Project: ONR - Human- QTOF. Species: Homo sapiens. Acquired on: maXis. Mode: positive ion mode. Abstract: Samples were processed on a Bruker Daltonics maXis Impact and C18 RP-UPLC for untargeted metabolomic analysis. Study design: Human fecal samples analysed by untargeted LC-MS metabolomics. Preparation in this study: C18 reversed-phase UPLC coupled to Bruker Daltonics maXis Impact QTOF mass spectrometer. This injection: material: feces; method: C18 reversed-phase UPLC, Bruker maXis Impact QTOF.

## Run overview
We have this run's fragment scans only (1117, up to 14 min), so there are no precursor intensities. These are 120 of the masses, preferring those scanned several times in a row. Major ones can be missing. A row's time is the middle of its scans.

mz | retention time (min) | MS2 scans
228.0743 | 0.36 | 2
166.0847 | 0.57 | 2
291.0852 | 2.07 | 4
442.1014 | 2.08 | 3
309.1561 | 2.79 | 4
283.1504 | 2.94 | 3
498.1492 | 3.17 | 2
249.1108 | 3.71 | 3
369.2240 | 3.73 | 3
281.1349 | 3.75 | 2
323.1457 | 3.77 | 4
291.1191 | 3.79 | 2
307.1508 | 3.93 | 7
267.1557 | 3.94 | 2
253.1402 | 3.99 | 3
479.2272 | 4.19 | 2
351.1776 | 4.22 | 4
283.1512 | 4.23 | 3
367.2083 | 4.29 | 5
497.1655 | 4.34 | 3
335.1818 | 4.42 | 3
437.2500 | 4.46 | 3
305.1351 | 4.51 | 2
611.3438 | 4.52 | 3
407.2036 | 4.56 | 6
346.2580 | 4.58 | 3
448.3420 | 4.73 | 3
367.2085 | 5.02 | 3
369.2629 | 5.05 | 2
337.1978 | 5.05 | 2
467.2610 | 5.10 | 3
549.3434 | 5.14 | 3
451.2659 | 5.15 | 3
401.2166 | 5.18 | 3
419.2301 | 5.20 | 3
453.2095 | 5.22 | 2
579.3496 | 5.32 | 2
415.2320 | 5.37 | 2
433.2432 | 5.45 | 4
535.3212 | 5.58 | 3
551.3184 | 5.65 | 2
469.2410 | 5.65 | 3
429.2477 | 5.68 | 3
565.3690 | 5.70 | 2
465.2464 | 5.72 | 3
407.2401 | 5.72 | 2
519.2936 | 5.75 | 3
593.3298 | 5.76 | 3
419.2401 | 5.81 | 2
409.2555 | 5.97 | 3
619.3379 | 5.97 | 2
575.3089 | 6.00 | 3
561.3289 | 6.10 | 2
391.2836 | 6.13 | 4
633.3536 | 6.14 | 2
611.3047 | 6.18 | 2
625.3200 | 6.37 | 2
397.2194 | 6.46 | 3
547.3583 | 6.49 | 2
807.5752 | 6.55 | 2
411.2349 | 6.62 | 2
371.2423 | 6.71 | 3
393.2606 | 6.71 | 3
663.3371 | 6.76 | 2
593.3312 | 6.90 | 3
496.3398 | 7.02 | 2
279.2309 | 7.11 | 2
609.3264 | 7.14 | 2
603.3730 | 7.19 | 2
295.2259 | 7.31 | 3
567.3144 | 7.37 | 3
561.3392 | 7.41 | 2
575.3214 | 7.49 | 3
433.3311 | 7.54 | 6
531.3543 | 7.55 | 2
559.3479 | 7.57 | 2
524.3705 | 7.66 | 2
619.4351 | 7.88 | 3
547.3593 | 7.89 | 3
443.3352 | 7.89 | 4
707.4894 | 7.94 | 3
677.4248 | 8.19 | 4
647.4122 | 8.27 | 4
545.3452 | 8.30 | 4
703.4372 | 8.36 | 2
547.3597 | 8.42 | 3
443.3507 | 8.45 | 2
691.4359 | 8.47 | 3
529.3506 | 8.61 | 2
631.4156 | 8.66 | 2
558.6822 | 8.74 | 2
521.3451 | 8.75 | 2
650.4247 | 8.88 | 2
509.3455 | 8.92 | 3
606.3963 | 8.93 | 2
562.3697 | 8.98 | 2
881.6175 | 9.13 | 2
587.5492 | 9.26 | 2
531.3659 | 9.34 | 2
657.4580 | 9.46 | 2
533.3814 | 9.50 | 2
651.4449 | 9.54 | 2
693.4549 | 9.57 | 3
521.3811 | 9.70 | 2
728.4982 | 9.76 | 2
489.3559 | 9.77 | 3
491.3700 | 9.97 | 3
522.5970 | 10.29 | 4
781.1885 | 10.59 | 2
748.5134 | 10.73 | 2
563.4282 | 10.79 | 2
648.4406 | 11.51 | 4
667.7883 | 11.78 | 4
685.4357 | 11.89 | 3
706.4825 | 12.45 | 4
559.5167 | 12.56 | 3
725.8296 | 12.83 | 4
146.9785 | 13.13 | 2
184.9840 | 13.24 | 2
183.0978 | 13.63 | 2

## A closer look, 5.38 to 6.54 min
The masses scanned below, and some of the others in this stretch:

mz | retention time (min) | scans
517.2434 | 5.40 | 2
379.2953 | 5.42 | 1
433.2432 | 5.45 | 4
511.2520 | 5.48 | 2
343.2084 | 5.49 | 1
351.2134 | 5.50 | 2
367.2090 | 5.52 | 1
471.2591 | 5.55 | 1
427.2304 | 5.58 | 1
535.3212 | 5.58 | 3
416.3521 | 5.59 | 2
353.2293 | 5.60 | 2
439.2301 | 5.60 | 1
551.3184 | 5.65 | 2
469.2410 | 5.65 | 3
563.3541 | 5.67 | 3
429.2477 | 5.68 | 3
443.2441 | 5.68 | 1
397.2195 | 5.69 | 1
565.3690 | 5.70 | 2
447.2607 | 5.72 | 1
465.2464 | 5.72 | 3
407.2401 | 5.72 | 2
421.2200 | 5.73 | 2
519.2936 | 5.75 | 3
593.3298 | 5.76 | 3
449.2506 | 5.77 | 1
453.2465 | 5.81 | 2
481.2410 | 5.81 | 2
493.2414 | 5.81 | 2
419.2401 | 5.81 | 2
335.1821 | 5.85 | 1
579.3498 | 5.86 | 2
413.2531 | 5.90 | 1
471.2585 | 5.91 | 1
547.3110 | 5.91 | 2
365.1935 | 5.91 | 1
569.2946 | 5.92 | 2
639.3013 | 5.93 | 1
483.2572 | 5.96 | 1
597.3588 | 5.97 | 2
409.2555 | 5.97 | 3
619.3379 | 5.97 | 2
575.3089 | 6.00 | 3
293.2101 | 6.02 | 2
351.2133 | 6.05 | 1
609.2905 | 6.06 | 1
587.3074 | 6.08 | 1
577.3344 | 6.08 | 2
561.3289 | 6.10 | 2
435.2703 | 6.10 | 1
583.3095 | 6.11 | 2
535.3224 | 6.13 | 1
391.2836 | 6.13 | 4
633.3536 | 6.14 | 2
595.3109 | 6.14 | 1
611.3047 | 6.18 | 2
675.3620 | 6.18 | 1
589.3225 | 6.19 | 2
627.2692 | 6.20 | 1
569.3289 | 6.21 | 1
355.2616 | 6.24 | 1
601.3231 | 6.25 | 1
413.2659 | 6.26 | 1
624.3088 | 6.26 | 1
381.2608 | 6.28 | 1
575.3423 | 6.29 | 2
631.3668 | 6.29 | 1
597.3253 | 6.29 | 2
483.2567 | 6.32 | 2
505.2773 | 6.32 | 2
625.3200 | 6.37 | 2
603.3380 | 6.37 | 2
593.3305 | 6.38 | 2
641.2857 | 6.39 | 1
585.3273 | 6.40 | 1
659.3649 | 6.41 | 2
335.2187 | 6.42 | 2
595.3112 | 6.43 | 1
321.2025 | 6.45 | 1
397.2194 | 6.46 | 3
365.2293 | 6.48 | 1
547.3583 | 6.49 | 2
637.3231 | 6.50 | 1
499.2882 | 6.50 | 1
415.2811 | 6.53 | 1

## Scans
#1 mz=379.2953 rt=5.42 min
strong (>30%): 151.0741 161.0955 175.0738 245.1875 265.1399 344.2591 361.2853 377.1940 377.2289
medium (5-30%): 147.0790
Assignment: Tentative composition C22H39N2O3+. A better scan would help confirm this.

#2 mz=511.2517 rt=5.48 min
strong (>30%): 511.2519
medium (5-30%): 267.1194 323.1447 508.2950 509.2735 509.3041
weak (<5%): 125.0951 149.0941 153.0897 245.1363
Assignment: Small ions: 125.0951 C8H13O+. No confident formula. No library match.

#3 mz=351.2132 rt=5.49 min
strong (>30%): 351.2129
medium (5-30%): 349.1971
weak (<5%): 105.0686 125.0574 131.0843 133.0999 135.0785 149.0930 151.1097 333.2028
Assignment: Tentative composition C18H32NaO5+. Another ion of the same compound would help confirm this.

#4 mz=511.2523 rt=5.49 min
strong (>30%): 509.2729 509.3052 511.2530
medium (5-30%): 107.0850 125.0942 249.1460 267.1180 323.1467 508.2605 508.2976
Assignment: Small ions: 107.0850 C8H11+. No confident formula. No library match.

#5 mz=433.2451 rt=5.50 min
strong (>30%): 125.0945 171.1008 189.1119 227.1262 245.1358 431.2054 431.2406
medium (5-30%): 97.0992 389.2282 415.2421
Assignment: Small ions: 171.1008 C9H15O3+. No confident formula. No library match.

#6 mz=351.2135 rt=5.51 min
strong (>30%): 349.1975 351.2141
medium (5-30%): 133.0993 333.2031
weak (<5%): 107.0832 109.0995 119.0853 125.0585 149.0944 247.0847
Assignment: Tentative composition C20H31O5+. A better scan would help confirm this.

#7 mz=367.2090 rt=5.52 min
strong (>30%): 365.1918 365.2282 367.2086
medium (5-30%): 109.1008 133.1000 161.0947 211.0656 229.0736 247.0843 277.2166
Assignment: Small ions: 133.1000 C10H13+, 109.1008 C8H13+. No confident formula. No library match.

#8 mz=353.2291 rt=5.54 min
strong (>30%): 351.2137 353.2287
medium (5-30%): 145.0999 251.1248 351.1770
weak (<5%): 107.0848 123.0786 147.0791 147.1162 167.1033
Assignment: Tentative composition C18H34NaO5+. A better scan would help confirm this.

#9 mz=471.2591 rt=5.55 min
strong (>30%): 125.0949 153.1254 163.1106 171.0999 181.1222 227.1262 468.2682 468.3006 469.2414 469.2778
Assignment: Tentative composition C24H39O9+.
Peak assignments:
  125.0949 C8H13O+
  153.1254 C10H17O+
  163.1106 C11H15O+
  171.0999 C9H15O3+
  227.1262 C12H19O4+

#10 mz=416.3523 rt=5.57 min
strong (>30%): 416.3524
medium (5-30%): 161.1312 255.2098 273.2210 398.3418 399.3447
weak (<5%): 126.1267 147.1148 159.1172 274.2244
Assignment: Small ions: 161.1312 C12H17+, 147.1148 C11H15+, 126.1267 C8H16N+. No confident formula. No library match.

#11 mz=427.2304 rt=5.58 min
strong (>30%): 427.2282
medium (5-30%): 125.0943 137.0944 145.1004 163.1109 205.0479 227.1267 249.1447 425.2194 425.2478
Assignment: Small ions: 163.1109 C11H15O+, 145.1004 C11H13+. No confident formula. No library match.

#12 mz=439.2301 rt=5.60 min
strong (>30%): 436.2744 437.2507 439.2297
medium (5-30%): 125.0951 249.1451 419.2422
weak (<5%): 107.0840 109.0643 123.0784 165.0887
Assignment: Small ions: 125.0951 C8H13O+, 109.0643 C7H9O+, 107.0840 C8H11+. No confident formula. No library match.

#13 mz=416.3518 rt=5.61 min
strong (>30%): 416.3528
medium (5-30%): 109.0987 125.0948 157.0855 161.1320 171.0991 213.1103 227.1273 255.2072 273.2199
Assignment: No confident formula. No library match.

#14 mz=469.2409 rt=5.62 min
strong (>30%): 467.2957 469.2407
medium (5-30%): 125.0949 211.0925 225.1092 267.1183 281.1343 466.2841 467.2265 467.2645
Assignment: No confident formula. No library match.

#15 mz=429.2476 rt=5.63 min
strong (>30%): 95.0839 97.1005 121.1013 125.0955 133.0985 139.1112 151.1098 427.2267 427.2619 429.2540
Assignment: Small ions: 139.1112 C9H15O+, 125.0955 C8H13O+, 97.1005 C7H13+, 95.0839 C7H11+. No confident formula. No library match.

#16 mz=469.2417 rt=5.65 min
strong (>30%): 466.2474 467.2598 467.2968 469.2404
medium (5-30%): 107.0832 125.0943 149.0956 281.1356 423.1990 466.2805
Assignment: Small ions: 149.0956 C10H13O+. No confident formula. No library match.

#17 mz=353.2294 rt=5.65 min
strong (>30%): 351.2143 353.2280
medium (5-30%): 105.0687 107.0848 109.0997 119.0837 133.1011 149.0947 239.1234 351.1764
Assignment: Tentative composition C18H34NaO5+. A better scan would help confirm this.

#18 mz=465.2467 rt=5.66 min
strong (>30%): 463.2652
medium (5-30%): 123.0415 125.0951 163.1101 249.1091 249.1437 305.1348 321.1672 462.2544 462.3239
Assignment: Small ions: 125.0951 C8H13O+. No confident formula. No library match.

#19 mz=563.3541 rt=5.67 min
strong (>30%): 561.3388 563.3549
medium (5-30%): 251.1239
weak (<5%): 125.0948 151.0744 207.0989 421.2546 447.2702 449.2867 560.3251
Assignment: Formula candidates: C32H51O8+, score 0.60. If C32H51O8+: peaks explained: 449.2867 C26H41O6+, 447.2702 C26H39O6+, 421.2546 C24H37O6+, 251.1239 C14H19O4+, 207.0989 C12H15O3+, 151.0744 C9H11O2+, 125.0948 C8H13O+. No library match.

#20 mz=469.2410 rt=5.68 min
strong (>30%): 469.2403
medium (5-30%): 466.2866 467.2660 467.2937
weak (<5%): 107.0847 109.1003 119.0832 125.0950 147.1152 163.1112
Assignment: Small ions: 163.1112 C11H15O+, 147.1152 C11H15+, 109.1003 C8H13+, 107.0847 C8H11+. No confident formula. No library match.

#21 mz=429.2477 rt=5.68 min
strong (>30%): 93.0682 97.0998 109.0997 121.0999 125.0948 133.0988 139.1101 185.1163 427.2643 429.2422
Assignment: Likely formula C22H36O8 ([M+H]+, ion C22H37O8+). A better scan would help confirm this.
Peak assignments:
  93.0682 C7H9+
  97.0998 C7H13+
  109.0997 C8H13+
  121.0999 C9H13+
  125.0948 C8H13O+
  139.1101 C9H15O+
  185.1163 C10H17O3+
  429.2422 C22H37O8+ (precursor)

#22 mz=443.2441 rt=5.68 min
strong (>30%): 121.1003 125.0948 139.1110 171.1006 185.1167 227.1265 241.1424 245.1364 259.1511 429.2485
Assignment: Tentative composition C26H35O6+. A better scan would help confirm this.
Peak assignments:
  121.1003 C9H13+
  125.0948 C8H13O+
  139.1110 C9H15O+
  171.1006 C9H15O3+
  227.1265 C12H19O4+
  241.1424 C13H21O4+
  245.1364 C12H21O5+
  259.1511 C13H23O5+

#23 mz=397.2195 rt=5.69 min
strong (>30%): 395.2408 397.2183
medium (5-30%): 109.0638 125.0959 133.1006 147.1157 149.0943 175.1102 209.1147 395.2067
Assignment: Small ions: 147.1157 C11H15+, 133.1006 C10H13+. No confident formula. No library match.

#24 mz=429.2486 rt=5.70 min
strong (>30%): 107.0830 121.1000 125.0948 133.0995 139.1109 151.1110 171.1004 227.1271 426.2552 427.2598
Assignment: Likely formula C22H36O8 ([M+H]+, ion C22H37O8+).
Peak assignments:
  121.1000 C9H13+
  125.0948 C8H13O+
  133.0995 C10H13+
  139.1109 C9H15O+
  151.1110 C10H15O+
  171.1004 C9H15O3+

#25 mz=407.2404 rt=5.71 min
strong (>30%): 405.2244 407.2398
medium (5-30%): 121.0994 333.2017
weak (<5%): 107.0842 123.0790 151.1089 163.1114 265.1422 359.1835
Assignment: Formula candidates: C23H35O6+, score 0.75. If right, neutral C23H34O6, [M+H]+. If C23H35O6+: assigned ions: 359.1835 C21H27O5+, 333.2017 C20H29O4+, 265.1422 C15H21O4+, 123.0790 C8H11O+, 121.0994 C9H13+, 107.0842 C8H11+. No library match.

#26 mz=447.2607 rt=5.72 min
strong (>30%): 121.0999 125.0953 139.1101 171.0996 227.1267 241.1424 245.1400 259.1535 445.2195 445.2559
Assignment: Small ions: 125.0953 C8H13O+, 121.0999 C9H13+. No confident formula. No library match.

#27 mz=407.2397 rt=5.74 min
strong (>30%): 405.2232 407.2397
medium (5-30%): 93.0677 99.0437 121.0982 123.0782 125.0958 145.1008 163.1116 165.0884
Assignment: Small ions: 125.0958 C8H13O+, 99.0437 C5H7O2+. No confident formula. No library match.

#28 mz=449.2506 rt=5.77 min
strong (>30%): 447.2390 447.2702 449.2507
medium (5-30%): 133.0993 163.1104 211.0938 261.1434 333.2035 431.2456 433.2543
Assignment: Small ions: 163.1104 C11H15O+, 133.0993 C10H13+. No confident formula. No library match.

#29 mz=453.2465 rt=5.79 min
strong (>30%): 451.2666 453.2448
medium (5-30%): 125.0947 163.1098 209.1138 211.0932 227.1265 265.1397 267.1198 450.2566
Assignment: No confident formula. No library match.

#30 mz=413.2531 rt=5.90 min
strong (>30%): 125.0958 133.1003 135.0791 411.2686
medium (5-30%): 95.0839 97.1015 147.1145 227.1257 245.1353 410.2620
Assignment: Tentative composition C22H37O7+. A better scan would help confirm this.
Peak assignments:
  95.0839 C7H11+
  125.0958 C8H13O+
  133.1003 C10H13+
  135.0791 C9H11O+
  147.1145 C11H15+
  227.1257 C12H19O4+
  245.1353 C12H21O5+

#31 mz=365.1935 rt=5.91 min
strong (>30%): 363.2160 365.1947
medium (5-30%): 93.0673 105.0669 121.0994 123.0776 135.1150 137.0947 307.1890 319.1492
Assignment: Tentative composition C20H29O6+. The call may need more than this one scan.

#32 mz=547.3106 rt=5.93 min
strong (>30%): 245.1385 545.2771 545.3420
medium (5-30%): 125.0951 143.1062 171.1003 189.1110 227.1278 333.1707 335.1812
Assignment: Small ions: 171.1003 C9H15O3+, 143.1062 C8H15O2+, 125.0951 C8H13O+. No confident formula. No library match.

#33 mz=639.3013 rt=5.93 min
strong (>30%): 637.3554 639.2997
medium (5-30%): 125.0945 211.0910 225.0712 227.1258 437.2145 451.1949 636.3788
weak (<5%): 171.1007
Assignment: Small ions: 171.1007 C9H15O3+. No confident formula. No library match.

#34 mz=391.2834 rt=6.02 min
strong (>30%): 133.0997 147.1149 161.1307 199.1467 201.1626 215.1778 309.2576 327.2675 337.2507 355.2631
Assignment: The ion is C24H39O4+. Class: Steroids and steroid derivatives.
Peak assignments:
  133.0997 C10H13+
  147.1149 C11H15+
  161.1307 C12H17+
  199.1467 C15H19+
  201.1626 C15H21+
  215.1778 C16H23+
  337.2507 C24H33O+ loss of 3 H2O

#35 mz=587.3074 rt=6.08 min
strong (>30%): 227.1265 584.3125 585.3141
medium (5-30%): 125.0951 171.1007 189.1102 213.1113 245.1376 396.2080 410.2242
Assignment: Small ions: 171.1007 C9H15O3+, 125.0951 C8H13O+. No confident formula. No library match.

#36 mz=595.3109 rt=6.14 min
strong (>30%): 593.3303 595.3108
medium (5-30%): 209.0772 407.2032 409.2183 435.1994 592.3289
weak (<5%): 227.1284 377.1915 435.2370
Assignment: No confident formula. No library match.

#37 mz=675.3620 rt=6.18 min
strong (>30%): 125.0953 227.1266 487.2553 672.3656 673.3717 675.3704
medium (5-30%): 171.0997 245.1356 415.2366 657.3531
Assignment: Small ions: 125.0953 C8H13O+. No confident formula. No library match.

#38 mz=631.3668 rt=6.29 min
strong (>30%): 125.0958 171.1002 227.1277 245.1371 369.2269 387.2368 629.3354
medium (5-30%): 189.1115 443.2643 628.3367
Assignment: Small ions: 171.1002 C9H15O3+, 125.0958 C8H13O+. No confident formula. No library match.

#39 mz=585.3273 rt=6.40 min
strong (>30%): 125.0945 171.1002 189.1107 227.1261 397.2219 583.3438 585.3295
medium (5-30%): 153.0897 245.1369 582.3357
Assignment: Small ions: 171.1002 C9H15O3+. No confident formula. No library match.

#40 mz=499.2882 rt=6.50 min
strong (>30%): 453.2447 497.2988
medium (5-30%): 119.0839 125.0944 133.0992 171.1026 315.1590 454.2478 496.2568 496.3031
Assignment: Losses from the precursor: C2H6O to 453.2447. Small ions: 133.0992 C10H13+, 119.0839 C9H11+. No confident formula. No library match.

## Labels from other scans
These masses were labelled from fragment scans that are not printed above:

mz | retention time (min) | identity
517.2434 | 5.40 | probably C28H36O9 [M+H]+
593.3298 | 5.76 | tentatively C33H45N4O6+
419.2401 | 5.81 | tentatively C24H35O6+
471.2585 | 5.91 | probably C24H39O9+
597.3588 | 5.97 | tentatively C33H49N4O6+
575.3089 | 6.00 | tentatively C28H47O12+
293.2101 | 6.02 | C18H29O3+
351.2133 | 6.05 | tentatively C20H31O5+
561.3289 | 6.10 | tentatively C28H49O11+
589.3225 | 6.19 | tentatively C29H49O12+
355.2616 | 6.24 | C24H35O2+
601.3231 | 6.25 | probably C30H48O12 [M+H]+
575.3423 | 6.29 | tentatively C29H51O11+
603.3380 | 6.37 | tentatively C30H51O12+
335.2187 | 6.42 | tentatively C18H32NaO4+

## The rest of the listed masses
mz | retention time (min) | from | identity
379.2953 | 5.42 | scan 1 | tentatively C22H39N2O3+
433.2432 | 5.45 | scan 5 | not assigned
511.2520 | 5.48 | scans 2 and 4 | not assigned
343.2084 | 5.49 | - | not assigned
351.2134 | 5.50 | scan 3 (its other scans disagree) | tentatively C18H32NaO5+
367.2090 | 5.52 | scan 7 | not assigned
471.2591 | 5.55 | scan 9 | tentatively C24H39O9+
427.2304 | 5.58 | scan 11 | not assigned
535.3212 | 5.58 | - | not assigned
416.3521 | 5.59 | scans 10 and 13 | not assigned
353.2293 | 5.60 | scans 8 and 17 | tentatively C18H34NaO5+
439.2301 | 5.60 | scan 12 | not assigned
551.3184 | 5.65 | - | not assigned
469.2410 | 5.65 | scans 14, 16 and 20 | not assigned
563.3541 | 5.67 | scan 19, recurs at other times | not assigned (perhaps background, or a peak's tail)
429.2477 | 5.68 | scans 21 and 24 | probably C22H36O8 [M+H]+
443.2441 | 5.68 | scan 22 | tentatively C26H35O6+
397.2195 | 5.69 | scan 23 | not assigned
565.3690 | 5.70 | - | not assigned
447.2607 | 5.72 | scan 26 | not assigned
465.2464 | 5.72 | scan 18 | not assigned
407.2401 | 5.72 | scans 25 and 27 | not assigned
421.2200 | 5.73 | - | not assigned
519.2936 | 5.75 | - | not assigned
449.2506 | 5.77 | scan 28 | not assigned
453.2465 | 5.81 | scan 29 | not assigned
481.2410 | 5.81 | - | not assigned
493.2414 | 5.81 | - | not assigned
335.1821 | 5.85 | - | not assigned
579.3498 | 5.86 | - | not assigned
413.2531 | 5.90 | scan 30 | tentatively C22H37O7+
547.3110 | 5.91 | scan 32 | not assigned
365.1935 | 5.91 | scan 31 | tentatively C20H29O6+
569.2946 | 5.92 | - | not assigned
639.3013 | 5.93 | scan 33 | not assigned
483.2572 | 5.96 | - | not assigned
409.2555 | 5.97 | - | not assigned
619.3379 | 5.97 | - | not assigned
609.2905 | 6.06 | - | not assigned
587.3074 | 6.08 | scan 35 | not assigned
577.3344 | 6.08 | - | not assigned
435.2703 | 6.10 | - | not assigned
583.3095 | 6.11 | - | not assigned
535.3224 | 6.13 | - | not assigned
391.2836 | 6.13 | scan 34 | C24H39O4+
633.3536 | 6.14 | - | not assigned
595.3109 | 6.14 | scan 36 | not assigned
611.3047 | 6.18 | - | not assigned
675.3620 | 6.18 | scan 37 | not assigned
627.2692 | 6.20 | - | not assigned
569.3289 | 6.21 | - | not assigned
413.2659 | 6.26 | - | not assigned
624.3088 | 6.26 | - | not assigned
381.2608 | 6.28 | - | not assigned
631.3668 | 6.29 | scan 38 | not assigned
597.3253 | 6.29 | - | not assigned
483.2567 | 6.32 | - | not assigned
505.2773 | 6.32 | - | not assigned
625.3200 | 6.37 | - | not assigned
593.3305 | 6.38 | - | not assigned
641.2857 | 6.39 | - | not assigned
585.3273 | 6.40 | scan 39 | not assigned
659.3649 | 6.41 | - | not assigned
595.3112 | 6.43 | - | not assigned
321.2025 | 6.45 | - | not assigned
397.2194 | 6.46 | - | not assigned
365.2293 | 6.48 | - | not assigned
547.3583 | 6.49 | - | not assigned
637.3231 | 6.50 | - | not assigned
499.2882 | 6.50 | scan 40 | not assigned
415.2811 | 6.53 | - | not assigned